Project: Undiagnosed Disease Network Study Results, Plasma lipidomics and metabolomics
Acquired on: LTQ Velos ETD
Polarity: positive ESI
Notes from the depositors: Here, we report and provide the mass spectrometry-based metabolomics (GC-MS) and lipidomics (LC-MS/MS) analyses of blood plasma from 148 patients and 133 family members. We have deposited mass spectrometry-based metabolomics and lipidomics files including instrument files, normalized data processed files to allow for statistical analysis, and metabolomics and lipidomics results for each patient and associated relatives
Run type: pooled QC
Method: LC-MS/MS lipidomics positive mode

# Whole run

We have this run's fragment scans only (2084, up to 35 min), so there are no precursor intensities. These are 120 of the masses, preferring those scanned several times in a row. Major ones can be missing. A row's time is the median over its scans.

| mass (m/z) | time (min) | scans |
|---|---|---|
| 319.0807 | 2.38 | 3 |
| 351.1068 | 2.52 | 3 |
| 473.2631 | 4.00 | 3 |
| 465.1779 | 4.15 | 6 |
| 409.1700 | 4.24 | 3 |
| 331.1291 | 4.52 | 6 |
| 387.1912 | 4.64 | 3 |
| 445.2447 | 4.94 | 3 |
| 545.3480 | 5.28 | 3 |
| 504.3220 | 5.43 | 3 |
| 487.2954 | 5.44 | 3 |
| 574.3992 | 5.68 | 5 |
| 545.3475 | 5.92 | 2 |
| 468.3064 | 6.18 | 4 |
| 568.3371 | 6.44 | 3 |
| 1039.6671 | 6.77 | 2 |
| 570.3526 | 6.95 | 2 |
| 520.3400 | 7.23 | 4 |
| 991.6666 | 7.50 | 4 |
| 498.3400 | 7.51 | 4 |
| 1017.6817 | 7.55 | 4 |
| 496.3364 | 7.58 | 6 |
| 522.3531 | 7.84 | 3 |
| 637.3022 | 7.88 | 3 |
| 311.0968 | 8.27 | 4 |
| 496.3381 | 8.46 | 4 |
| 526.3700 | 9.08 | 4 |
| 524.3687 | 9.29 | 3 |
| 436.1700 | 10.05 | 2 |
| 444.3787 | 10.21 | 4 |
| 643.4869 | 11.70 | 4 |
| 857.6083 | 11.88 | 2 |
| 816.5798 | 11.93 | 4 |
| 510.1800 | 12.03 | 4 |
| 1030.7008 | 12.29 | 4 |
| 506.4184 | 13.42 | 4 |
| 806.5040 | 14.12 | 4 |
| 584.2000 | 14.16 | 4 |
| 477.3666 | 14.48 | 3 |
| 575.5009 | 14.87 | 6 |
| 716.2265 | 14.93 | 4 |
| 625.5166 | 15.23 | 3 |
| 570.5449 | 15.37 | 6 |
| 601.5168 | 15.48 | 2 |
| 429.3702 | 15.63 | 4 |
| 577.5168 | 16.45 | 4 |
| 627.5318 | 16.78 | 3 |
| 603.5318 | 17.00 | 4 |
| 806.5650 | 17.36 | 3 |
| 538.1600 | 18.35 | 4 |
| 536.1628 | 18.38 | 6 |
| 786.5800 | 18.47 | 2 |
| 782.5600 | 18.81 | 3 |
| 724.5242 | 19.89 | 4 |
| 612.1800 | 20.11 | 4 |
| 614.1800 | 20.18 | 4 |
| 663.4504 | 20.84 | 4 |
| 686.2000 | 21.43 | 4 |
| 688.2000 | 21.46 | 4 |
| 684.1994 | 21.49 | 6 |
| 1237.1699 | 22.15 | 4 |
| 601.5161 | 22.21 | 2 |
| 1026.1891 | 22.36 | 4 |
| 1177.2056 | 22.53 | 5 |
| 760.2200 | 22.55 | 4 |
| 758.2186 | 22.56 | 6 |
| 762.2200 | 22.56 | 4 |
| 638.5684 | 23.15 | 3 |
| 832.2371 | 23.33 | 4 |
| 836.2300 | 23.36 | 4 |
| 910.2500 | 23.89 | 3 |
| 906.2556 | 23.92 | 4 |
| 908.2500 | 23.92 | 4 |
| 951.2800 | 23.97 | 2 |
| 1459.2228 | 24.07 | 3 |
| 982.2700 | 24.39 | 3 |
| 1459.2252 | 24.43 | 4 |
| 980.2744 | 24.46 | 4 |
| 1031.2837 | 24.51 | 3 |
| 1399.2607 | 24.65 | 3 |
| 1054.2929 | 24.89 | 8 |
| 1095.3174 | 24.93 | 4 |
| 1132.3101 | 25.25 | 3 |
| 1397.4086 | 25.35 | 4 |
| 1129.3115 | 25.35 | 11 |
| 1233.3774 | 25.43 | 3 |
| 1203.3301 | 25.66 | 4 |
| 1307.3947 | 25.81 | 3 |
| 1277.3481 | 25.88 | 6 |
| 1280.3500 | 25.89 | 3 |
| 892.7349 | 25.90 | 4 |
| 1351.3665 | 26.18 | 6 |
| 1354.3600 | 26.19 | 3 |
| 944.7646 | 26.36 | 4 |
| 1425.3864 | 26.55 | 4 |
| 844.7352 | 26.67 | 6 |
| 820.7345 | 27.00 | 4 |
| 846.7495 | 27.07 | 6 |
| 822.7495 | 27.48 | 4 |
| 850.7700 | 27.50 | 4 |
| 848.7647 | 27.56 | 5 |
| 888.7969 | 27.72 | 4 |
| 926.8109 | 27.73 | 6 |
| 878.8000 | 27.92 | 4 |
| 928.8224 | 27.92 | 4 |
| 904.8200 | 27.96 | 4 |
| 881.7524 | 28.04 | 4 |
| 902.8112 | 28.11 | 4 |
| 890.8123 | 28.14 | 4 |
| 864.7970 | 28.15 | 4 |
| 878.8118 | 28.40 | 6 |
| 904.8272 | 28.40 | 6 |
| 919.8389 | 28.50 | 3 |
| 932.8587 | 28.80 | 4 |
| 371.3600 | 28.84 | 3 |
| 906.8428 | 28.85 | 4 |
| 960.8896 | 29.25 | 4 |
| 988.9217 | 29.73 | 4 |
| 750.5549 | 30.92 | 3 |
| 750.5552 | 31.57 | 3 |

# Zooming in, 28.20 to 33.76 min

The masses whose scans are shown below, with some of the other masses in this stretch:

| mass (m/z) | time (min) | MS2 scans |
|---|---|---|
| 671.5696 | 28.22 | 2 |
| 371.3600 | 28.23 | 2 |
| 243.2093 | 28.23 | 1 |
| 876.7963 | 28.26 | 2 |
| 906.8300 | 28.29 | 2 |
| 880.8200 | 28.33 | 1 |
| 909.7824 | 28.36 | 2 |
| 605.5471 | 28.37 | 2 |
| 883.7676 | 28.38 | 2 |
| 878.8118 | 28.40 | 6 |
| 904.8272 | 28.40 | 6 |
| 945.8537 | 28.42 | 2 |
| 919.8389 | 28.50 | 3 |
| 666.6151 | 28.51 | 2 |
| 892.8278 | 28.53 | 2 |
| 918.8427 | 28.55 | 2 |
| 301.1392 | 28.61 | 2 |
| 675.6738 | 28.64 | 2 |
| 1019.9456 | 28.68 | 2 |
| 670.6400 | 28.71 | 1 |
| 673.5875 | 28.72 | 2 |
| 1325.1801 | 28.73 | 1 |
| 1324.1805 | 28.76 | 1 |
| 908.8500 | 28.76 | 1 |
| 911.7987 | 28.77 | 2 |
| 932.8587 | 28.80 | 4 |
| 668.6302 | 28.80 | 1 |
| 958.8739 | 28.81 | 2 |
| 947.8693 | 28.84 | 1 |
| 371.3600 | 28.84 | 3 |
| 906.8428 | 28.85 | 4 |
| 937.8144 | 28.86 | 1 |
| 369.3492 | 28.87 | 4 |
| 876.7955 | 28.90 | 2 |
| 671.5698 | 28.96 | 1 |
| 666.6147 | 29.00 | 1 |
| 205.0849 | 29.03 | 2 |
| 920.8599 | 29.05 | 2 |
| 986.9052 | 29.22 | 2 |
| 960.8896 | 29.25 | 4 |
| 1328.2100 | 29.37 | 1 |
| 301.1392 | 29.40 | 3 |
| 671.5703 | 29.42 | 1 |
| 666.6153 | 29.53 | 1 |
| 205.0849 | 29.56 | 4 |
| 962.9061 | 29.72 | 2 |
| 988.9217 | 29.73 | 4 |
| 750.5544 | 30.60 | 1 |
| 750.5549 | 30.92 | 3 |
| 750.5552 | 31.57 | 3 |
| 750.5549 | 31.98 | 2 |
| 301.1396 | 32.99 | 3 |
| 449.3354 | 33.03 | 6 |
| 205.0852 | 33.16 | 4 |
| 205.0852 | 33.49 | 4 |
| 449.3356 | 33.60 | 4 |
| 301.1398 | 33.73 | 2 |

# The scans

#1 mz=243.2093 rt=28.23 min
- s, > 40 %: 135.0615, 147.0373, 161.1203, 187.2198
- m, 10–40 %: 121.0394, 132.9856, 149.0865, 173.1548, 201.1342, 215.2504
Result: Ion formula C18H27+; adduct and structure open. This scan alone may not settle the call. Much of the strong signal is not assigned to this ion.

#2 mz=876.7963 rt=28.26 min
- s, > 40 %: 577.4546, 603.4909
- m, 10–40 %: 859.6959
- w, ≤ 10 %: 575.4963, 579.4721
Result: Ion formula probably C55H106NO6+. This scan alone may not settle the call. Much of the strong signal is not assigned to this ion.

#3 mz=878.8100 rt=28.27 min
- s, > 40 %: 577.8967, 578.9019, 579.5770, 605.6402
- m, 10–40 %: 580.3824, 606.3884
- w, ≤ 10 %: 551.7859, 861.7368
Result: Ion formula probably C55H108NO6+. This scan alone may not settle the call. Much of the strong signal is not assigned to this ion.

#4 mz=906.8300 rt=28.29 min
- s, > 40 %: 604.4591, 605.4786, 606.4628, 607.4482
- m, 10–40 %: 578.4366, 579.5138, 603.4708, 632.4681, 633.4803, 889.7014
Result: Ion formula probably C57H110NO6+. What was isolated is the M+2 isotope of that ion.

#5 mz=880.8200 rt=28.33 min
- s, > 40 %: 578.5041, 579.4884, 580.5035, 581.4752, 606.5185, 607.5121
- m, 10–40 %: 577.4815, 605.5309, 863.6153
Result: Ion formula probably C55H108NO6+. What was isolated is the M+2 isotope of that ion. (p = 0.77)

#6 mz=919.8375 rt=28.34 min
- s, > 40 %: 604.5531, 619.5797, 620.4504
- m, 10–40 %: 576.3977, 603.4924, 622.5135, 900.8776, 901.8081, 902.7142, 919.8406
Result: Ion formula probably C57H111N2O6+. This ion alone may not settle the call.

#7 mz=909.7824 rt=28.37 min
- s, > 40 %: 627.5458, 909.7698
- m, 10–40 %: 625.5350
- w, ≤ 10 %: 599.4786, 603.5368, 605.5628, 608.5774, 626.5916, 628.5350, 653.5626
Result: Ion formula C57H106NaO6+; adduct and structure open. This scan alone may not settle the call.

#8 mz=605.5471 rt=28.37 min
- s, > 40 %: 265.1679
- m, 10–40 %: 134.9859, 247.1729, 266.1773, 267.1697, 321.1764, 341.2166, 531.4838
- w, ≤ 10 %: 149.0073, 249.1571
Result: Ion formula C39H73O4+; adduct and structure open. This scan alone may not settle the call.

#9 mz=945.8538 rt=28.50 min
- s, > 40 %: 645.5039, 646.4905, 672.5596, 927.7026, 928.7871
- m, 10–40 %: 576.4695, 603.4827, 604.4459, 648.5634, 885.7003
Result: Ion formula probably C59H113N2O6+. This ion alone may not settle the call. Much of the strong signal is not assigned to this ion.

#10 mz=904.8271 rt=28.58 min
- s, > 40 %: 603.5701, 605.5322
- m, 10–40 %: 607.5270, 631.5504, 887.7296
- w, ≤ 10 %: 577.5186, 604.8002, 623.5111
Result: Ion formula probably C57H110NO6+. This scan alone may not settle the call.

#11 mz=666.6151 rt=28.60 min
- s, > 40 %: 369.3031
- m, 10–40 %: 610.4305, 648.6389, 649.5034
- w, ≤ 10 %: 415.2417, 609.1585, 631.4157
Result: Ion formula C45H80NO2+; adduct and structure open. This scan alone may not settle the call. (p = 0.98)

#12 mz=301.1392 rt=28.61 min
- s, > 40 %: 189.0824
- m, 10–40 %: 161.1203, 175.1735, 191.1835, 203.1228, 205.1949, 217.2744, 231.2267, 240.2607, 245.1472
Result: Ion formula C16H22NaO4+; adduct and structure open. This scan alone may not settle the call. Much of the strong signal is not assigned to this ion.

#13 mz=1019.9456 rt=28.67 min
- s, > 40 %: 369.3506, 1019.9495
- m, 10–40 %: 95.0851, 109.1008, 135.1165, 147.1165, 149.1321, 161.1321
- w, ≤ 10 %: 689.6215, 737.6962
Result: Likely formula C72H122O2 ([M+H]+, ion C72H123O2+). This scan alone may not settle the call. (p = 0.70).
Ranked candidates for C72H122O2 [M+H]+: CC(C)CCCC(C)C1CCC2C3CC=C4CC(CCCCCCCCC=CCCCCCCCC(=O)OC5CCC6(C)C(=CCC7C6CCC6(C)C(C(C)CCCC(C)C)CCC76)C5)CCC4(C)C3CCC12C 25%; other 75%

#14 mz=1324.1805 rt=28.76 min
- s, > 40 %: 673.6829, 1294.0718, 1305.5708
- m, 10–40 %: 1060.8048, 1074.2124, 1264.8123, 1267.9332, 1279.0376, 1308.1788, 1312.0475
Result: Ion formula C90H156NaO4+; adduct and structure open. This ion alone may not settle the call.

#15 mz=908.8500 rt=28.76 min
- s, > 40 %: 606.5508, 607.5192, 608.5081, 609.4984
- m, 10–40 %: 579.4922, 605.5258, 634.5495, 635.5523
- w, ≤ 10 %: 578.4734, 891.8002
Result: Ion formula probably C57H112NO6+. What was isolated is the M+2 isotope of that ion.

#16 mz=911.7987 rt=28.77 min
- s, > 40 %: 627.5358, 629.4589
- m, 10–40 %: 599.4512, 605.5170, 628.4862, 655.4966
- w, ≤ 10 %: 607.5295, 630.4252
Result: Ion formula C57H108NaO6+; adduct and structure open. This scan alone may not settle the call.

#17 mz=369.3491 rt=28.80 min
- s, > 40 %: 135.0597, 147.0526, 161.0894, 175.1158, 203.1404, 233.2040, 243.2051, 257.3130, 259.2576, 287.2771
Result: Ion formula probably C27H45+. This scan alone may not settle the call. Much of the strong signal is not assigned to this ion.

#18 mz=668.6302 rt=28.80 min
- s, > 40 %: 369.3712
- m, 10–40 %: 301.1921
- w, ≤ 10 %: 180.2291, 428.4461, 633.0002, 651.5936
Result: Fragments: 428.4461 C27H58NO2+, 369.3712 C24H49O2+. Ion formula probably C45H82NO2+. (p = 0.61)

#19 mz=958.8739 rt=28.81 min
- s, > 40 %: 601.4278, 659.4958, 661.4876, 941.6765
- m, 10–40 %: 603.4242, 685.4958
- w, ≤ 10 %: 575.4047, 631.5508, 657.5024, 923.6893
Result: Ion formula probably C61H116NO6+. Much of the strong signal is not assigned to this ion.

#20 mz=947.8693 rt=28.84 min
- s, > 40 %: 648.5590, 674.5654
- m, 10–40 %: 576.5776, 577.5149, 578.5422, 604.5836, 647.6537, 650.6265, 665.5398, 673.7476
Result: Ion formula probably C59H115N2O6+. This ion alone may not settle the call.

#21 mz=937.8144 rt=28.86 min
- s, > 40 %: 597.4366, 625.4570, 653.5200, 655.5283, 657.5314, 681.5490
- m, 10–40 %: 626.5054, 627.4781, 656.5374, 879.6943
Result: Ion formula C59H110NaO6+; adduct and structure open. This ion alone may not settle the call.

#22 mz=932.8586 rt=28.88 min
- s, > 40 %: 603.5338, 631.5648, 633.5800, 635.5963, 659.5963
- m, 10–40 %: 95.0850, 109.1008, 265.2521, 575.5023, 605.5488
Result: Fragment formulas: 659.5963 C43H79O4+, 635.5963 C41H79O4+, 633.5800 C41H77O4+, 603.5338 C39H71O4+. Lipid: TG 56:2 (C59H110O6, [M+NH4]+).

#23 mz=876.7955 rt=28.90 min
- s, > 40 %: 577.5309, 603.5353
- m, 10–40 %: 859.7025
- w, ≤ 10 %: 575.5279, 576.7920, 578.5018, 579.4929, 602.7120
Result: Ion formula C55H106NO6+; adduct and structure open.

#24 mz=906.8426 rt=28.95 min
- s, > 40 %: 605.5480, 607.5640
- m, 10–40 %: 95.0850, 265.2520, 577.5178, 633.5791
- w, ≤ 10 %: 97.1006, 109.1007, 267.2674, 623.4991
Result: Fragments: 633.5791 C41H77O4+, 607.5640 C39H75O4+, 605.5480 C39H73O4+. [M+NH4]+ of TG 54:1, C57H108O6 (rule-based lipid annotation). Only the total of carbons and double bonds is known.

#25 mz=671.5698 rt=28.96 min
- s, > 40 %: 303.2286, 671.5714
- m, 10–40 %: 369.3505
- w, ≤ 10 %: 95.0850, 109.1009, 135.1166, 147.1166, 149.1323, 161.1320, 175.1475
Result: Assigned product ions: 369.3505 C27H45+, 303.2286 C18H32NaO2+. Tentative: CE 18:2 (C45H76O2, [M+Na]+).

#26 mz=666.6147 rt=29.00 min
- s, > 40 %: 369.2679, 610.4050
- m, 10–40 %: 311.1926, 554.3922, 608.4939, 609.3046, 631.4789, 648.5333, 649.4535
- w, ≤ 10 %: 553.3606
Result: Comes out with scan 25, and together they fit one molecule, C45H76O2, as [M+Na]+ there and [M+NH4]+ here. So this ion is probably C45H80NO2+.

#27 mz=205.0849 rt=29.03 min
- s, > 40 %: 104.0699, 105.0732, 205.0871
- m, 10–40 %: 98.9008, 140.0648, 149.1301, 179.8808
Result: Ion formula C12H13O3+; adduct and structure open. This scan alone may not settle the call.

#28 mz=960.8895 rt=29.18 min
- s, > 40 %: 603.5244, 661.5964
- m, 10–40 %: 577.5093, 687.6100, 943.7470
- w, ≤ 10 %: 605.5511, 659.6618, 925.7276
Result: Ion formula C61H118NO6+; adduct and structure open.

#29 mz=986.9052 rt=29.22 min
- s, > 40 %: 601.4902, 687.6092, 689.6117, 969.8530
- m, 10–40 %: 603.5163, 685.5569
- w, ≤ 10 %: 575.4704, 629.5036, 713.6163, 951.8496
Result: Ion formula C63H120NO6+; adduct and structure open. This scan alone may not settle the call.

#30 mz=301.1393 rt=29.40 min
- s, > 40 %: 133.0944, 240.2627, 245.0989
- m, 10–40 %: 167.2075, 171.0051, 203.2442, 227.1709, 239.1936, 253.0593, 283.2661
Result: Ion formula probably C16H22NaO4+. This scan alone may not settle the call.

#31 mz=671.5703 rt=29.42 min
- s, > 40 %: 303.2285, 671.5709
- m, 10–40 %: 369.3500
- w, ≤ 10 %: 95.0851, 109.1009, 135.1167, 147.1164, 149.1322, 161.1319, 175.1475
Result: A weak lead: CE 18:2, C45H76O2, [M+Na]+. (p = 0.58)

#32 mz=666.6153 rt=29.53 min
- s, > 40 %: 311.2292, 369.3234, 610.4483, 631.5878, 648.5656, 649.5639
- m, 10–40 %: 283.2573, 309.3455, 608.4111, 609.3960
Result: Ion formula probably C45H80NO2+. This scan alone may not settle the call. Much of the strong signal is not assigned to this ion.

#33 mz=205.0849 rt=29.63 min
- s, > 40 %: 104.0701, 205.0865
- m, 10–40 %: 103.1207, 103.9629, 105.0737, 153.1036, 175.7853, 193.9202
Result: Ion formula probably C12H13O3+. This scan alone may not settle the call.

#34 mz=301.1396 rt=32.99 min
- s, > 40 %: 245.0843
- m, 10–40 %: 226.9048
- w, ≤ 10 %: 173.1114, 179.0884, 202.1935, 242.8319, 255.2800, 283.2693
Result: Ion formula probably C16H22NaO4+. This scan alone may not settle the call.

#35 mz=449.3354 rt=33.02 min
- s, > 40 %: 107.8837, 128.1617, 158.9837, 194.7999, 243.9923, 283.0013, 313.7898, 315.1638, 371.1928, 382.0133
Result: Ion formula probably C26H45N2O4+. This scan alone may not settle the call.

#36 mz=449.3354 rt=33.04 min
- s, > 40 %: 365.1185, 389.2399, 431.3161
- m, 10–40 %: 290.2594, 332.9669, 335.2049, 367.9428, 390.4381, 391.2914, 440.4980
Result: Ion formula C26H45N2O4+; adduct and structure open. This scan alone may not settle the call. Much of the strong signal is not assigned to this ion.

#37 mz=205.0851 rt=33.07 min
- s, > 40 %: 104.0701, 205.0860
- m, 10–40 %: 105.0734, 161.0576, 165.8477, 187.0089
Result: Ion formula probably C12H13O3+. This scan alone may not settle the call.

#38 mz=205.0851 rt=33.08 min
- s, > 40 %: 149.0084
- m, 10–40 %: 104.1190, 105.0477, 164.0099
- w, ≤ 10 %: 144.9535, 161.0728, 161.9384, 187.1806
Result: Ion formula probably C12H13O3+. This scan alone may not settle the call. Much of the strong signal is not assigned to this ion.

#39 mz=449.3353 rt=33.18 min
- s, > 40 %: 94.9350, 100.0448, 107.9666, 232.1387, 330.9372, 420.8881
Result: Ion formula probably C26H45N2O4+. This scan alone may not settle the call.

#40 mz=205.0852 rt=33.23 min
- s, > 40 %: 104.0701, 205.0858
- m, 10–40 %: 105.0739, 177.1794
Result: Ion formula C12H13O3+; adduct and structure open. This scan alone may not settle the call.

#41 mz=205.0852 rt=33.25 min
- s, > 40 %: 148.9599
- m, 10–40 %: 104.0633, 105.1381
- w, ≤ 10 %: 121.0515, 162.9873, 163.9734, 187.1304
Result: Ion formula C12H13O3+; adduct and structure open. This scan alone may not settle the call. Much of the strong signal is not assigned to this ion.

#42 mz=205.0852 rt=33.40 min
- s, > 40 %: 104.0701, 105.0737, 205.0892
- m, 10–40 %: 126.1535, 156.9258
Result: Ion formula probably C12H13O3+. This scan alone may not settle the call.

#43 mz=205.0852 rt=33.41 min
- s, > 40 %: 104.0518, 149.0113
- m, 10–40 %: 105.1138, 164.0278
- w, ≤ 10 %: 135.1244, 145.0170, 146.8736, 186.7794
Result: Ion formula probably C12H13O3+. This scan alone may not settle the call. Much of the strong signal is not assigned to this ion.

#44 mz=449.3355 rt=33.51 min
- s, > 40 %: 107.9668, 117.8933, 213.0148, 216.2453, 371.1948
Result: Ion formula probably C26H45N2O4+. This scan alone may not settle the call.

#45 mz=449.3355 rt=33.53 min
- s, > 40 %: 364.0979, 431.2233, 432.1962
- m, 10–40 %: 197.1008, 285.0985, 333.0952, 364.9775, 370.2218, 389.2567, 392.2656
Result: Ion formula probably C26H45N2O4+. This scan alone may not settle the call.

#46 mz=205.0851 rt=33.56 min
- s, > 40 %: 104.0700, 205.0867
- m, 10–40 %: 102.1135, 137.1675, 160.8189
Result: Ion formula probably C12H13O3+. This scan alone may not settle the call.

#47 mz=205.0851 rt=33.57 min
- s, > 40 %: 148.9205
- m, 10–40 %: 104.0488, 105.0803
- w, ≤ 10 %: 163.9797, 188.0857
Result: Ion formula probably C12H13O3+. This scan alone may not settle the call. Much of the strong signal is not assigned to this ion.

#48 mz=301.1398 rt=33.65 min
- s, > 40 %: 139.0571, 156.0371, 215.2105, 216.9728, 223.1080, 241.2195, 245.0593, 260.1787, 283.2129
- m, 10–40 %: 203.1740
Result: Ion formula probably C16H22NaO4+. This scan alone may not settle the call.

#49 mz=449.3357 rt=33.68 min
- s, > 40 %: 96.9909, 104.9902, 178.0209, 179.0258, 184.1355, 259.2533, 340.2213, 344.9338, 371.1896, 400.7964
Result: Ion formula probably C26H45N2O4+. This scan alone may not settle the call.

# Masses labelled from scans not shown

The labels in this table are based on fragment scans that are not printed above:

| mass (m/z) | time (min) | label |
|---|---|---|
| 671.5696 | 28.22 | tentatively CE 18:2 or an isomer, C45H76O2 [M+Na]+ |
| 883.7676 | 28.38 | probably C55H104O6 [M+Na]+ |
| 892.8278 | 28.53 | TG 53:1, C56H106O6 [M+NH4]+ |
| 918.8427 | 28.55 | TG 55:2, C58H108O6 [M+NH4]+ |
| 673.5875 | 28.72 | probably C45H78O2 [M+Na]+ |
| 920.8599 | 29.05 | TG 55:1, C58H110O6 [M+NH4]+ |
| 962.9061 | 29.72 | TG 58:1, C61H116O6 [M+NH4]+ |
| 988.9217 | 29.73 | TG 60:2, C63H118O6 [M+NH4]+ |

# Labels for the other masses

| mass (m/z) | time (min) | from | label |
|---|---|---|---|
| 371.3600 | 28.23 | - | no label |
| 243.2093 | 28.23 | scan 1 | probably C18H27+ (the spectrum may be mixed) |
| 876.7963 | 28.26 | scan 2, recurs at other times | tentatively C55H106NO6+ (the spectrum may be mixed) (perhaps background, or a peak's tail) |
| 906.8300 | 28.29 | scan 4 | perhaps an isotope peak of C57H110NO6+ |
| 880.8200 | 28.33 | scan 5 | perhaps an isotope peak of C55H108NO6+ |
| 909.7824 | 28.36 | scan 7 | probably C57H106NaO6+ |
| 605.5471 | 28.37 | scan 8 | probably C39H73O4+ |
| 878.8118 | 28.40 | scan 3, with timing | probably [M+NH4]+ of the molecule that gives 883.7676 (C55H104O6) |
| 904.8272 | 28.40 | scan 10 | tentatively C57H110NO6+ |
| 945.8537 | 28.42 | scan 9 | tentatively C59H113N2O6+ (the spectrum may be mixed) |
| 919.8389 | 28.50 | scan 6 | tentatively C57H111N2O6+ |
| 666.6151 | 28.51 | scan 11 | probably C45H80NO2+ |
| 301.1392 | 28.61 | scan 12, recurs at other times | probably C16H22NaO4+ (the spectrum may be mixed) (perhaps background, or a peak's tail) |
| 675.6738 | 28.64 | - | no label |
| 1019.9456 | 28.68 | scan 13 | probably C72H122O2 [M+H]+ |
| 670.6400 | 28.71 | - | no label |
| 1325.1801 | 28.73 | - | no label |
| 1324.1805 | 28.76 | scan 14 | probably C90H156NaO4+ |
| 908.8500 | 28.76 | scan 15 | perhaps an isotope peak of C57H112NO6+ |
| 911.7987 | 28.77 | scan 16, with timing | probably [M+Na]+ of the molecule that gives 906.8428 (TG 54:1) |
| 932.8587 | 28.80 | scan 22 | TG 56:2, C59H110O6 [M+NH4]+ |
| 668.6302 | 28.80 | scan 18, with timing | probably [M+NH4]+ of the molecule that gives 673.5875 (C45H78O2) |
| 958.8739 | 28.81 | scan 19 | tentatively C61H116NO6+ (the spectrum may be mixed) |
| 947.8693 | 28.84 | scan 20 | tentatively C59H115N2O6+ |
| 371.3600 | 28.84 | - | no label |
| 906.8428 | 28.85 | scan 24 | TG 54:1, C57H108O6 [M+NH4]+ |
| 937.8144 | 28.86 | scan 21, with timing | probably [M+Na]+ of the molecule that gives 932.8587 (TG 56:2) |
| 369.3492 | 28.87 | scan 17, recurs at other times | tentatively C27H45+ (the spectrum may be mixed) (perhaps background, or a peak's tail) |
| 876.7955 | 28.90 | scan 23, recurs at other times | probably C55H106NO6+ (perhaps background, or a peak's tail) |
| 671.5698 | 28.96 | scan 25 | tentatively CE 18:2 or an isomer, C45H76O2 [M+Na]+ |
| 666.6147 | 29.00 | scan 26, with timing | probably [M+NH4]+ of the molecule that gives 671.5698 (tentatively CE 18:2 or an isomer) |
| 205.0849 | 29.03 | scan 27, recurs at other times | probably C12H13O3+ (perhaps background, or a peak's tail) |
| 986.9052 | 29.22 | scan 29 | probably C63H120NO6+ |
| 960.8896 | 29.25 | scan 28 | probably C61H118NO6+ |
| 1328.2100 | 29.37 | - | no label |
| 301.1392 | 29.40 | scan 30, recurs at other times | tentatively C16H22NaO4+ (perhaps background, or a peak's tail) |
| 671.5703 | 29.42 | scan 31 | tentatively CE 18:2, C45H76O2 [M+Na]+ |
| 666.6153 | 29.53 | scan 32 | tentatively C45H80NO2+ (the spectrum may be mixed) |
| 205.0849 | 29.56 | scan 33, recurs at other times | tentatively C12H13O3+ (perhaps background, or a peak's tail) |
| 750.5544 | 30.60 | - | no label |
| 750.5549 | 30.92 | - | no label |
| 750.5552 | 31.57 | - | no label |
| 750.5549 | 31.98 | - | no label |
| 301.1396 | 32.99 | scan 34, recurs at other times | tentatively C16H22NaO4+ (perhaps background, or a peak's tail) |
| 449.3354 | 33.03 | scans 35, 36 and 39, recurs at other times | tentatively C26H45N2O4+ (perhaps background, or a peak's tail) |
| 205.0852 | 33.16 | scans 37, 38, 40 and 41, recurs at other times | tentatively C12H13O3+ (perhaps background, or a peak's tail) |
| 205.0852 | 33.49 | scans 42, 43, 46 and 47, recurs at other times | tentatively C12H13O3+ (perhaps background, or a peak's tail) |
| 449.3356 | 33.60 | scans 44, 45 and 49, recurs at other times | tentatively C26H45N2O4+ (perhaps background, or a peak's tail) |
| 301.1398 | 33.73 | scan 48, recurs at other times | tentatively C16H22NaO4+ (perhaps background, or a peak's tail) |

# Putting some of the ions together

- At 28.38 min, 2 masses probably come from one molecule, C55H104O6: 883.7676 [M+Na]+ and 878.8118 [M+NH4]+.
- At 28.72 min, 2 masses probably come from one molecule, C45H78O2: 673.5875 [M+Na]+ and 668.6302 [M+NH4]+.
- At 28.80 min, 2 masses probably come from one molecule, TG 56:2 (C59H110O6): 932.8587 [M+NH4]+ and 937.8144 [M+Na]+.
- At 28.85 min, 2 masses probably come from one molecule, TG 54:1 (C57H108O6): 906.8428 [M+NH4]+ and 911.7987 [M+Na]+.
- At 28.96 min, 2 masses probably come from one molecule, tentatively CE 18:2 or an isomer (C45H76O2): 671.5698 [M+Na]+ and 666.6147 [M+NH4]+.